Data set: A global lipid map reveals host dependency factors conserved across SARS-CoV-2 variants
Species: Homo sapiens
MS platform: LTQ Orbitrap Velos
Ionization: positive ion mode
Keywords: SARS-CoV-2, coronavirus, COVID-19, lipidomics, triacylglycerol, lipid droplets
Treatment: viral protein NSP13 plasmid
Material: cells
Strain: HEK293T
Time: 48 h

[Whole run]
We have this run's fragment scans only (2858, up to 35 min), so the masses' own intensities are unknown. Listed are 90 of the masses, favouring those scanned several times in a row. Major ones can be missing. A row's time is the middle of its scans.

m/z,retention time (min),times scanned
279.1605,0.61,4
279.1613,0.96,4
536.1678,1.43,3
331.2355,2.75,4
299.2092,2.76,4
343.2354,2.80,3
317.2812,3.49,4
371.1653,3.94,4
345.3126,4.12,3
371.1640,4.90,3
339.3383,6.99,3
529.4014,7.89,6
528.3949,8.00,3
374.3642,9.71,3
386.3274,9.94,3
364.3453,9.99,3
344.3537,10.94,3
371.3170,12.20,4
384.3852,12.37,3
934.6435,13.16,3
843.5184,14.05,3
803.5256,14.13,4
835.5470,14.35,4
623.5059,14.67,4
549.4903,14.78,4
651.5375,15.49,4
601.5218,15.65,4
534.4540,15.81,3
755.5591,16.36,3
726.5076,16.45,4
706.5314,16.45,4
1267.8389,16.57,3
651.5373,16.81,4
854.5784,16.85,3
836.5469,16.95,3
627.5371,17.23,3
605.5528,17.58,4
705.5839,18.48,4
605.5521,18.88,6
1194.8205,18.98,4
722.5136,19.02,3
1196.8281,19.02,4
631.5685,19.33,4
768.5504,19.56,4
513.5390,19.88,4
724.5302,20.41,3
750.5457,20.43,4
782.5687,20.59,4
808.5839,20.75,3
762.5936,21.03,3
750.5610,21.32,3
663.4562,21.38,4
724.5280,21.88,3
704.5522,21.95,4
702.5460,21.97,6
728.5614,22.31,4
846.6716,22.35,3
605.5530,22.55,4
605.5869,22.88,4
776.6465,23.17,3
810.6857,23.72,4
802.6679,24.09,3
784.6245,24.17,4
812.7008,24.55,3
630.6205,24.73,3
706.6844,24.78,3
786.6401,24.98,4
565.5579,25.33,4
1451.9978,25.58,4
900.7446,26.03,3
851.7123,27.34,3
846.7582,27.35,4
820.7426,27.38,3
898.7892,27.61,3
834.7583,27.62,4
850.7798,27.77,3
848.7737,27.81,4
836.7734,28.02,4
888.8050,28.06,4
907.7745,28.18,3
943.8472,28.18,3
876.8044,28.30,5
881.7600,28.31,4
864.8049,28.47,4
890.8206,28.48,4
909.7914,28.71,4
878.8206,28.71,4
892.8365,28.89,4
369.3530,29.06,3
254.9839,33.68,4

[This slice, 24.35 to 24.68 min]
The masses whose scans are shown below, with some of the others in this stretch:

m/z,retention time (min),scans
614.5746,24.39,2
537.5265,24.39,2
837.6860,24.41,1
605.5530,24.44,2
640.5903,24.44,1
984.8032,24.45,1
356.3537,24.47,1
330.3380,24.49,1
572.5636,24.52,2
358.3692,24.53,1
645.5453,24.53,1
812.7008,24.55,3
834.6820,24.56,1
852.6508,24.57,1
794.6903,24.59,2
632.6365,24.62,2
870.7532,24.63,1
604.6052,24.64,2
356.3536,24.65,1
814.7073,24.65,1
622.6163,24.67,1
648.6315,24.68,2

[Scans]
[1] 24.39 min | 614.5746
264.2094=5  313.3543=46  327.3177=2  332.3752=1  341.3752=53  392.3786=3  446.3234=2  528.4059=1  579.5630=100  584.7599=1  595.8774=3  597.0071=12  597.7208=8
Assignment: Ion formula probably C37H76NO5+.

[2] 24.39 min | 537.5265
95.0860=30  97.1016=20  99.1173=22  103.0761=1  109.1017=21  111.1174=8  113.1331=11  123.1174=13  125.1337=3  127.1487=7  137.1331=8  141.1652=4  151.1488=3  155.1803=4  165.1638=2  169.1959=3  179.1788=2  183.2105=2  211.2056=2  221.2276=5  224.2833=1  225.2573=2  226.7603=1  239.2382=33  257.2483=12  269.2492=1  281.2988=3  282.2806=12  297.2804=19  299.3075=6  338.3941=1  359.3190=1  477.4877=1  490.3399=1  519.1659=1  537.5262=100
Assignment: Formula candidates: C35H69O3+ 0.72. Top candidate: [M+H]+ of C35H68O3. Under C35H69O3+: assigned product ions: 297.2804 C19H37O2+, 257.2483 C16H33O2+, 239.2382 C16H31O+, 221.2276 C16H29+, 211.2056 C14H27O+, 169.1959 C12H25+, 165.1638 C12H21+, 155.1803 C11H23+, 151.1488 C11H19+, 141.1652 C10H21+, 137.1331 C10H17+, 127.1487 C9H19+, 125.1337 C9H17+, 123.1174 C9H15+, 113.1331 C8H17+, 111.1174 C8H15+, 109.1017 C8H13+, 99.1173 C7H15+, 97.1016 C7H13+, 95.0860 C7H11+.

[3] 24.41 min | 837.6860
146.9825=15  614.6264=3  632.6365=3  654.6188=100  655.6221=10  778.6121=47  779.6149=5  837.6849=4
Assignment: Probably SM 42:1;O2, C47H95N2O6P, as [M+Na]+.
Peaks:
146.9825 C2H5NaO4P+
654.6188 C42H81NNaO2+
778.6121 C44H86NNaO6P+
837.6849 precursor

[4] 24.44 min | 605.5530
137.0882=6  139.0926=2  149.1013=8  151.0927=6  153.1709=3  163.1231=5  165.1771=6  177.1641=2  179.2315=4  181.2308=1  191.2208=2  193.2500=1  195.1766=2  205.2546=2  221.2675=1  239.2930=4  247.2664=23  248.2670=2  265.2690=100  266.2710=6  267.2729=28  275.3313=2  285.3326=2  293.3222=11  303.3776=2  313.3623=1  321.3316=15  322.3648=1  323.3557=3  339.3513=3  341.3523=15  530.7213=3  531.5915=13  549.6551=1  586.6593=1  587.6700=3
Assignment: Ion formula probably C39H73O4+. Much of the strong signal is not assigned to this ion.

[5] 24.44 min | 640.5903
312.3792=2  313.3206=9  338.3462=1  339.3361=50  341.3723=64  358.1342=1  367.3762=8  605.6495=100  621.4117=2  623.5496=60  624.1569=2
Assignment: Ion formula probably C39H78NO5+. Much of the strong signal is not assigned to this ion.

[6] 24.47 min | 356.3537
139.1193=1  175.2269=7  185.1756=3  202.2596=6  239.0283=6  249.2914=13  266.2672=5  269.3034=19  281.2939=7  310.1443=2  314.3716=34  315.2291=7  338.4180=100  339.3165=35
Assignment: Composition C22H46NO2+; not identified further. Much of the strong signal is not assigned to this ion.

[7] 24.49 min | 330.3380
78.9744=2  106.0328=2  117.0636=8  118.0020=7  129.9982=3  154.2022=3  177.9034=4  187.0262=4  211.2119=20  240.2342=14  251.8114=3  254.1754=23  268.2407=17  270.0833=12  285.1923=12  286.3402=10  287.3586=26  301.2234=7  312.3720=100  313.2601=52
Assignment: Ion formula probably C20H44NO2+. Much of the strong signal is not assigned to this ion.

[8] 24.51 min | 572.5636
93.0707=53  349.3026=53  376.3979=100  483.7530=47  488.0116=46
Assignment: Ion formula probably C35H74NO4+. A better scan would help confirm this.

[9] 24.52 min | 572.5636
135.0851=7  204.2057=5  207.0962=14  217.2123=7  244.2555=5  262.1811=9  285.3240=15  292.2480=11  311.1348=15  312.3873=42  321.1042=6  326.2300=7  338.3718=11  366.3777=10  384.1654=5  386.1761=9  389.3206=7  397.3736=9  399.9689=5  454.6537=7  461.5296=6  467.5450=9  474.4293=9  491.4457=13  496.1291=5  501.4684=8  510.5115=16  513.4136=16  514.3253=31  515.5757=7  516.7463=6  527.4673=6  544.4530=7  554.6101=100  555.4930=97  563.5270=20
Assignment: Ion formula probably C35H74NO4+. A better scan would help confirm this.

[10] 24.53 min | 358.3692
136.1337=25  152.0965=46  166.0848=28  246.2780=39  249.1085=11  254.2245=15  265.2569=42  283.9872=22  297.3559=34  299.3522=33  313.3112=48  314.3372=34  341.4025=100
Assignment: Composition C22H48NO2+; not identified further.

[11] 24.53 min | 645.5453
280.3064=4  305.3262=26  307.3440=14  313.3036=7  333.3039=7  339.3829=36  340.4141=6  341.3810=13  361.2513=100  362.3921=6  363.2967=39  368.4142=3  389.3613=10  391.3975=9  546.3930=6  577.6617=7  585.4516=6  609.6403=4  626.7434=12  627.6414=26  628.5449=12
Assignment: Composition C39H74NaO5+; not identified further. This ion alone may not settle the call.

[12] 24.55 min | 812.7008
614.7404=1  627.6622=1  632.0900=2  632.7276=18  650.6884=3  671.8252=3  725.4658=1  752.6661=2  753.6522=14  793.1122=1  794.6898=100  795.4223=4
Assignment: Tentatively the lipid HexCer 42:1;O2 (C48H93NO8, [M+H]+).
Peaks:
794.6898 C48H92NO7+

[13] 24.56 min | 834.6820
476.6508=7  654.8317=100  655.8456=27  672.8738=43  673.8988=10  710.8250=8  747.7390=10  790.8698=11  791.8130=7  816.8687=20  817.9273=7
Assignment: Comes out with scan 12, and the two masses fit one molecule, C48H93NO8, as [M+H]+ there and [M+Na]+ here. The ion is then C48H93NNaO8+.

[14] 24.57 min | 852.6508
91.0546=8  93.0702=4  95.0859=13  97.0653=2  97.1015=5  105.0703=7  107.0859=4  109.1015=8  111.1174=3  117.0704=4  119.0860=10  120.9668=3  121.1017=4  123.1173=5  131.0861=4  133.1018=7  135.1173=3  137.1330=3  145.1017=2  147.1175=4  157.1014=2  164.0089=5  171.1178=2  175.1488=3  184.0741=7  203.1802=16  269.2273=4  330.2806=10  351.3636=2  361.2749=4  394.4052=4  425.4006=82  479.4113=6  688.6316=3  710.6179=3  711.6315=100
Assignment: Composition C49H91NO8P+; not identified further. Class: Glycerophospholipids.
Peaks:
91.0546 C7H7+
93.0702 C7H9+
95.0859 C7H11+
97.1015 C7H13+
105.0703 C8H9+
107.0859 C8H11+
109.1015 C8H13+
119.0860 C9H11+
121.1017 C9H13+
123.1173 C9H15+
133.1018 C10H13+
184.0741 C5H15NO4P+
203.1802 C15H23+
330.2806 C22H36NO+
361.2749 C23H37O3+
425.4006 C27H53O3+
479.4113 C30H55O4+
711.6315 C47H83O4+

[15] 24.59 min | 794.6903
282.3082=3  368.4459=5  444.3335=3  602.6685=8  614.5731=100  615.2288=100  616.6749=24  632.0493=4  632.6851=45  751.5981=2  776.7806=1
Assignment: Composition C48H92NO7+; not identified further. Class: Sphingolipids. A better scan would help confirm this.
Peaks:
614.5731 C37H76NO5+

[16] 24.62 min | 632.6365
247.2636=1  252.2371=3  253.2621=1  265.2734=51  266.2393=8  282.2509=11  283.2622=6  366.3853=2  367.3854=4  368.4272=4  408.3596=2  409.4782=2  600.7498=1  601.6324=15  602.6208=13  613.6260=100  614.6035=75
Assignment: Reads as inorganic or metal-containing ion.

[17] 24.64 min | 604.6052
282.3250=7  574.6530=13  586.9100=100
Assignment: Reads as inorganic or metal-containing ion.

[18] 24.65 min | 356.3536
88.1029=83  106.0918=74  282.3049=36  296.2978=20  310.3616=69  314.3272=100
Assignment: Composition C22H46NO2+; not identified further. Much of the strong signal is not assigned to this ion.

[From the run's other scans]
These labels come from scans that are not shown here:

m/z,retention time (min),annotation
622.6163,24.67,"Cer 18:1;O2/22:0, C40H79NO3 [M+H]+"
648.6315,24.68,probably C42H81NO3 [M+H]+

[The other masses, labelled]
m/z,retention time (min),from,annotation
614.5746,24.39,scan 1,tentatively C37H76NO5+
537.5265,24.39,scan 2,unlabelled
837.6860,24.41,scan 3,"likely SM 42:1;O2, C47H95N2O6P [M+Na]+"
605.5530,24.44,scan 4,tentatively C39H73O4+ (the spectrum may be mixed)
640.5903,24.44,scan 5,tentatively C39H78NO5+ (the spectrum may be mixed)
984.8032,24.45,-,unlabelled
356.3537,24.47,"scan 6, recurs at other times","probably C22H46NO2+ (the spectrum may be mixed) (perhaps background, or a peak's tail)"
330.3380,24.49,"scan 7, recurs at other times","tentatively C20H44NO2+ (the spectrum may be mixed) (perhaps background, or a peak's tail)"
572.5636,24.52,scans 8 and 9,tentatively C35H74NO4+
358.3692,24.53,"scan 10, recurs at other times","probably C22H48NO2+ (perhaps background, or a peak's tail)"
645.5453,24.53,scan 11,probably C39H74NaO5+
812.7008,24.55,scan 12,"tentatively HexCer 42:1;O2, C48H93NO8 [M+H]+"
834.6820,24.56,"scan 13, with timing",probably [M+Na]+ of the molecule that gives 812.7008 (tentatively HexCer 42:1;O2)
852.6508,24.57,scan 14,C49H91NO8P+
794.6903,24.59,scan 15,probably C48H92NO7+
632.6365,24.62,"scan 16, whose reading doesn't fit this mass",unlabelled
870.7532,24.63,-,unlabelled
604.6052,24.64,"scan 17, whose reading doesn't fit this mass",unlabelled
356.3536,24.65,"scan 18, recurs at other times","probably C22H46NO2+ (the spectrum may be mixed) (perhaps background, or a peak's tail)"
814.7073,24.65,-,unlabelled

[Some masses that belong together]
- At 24.55 min, 2 masses probably come from one molecule, tentatively HexCer 42:1;O2 (C48H93NO8): 812.7008 [M+H]+ and 834.6820 [M+Na]+.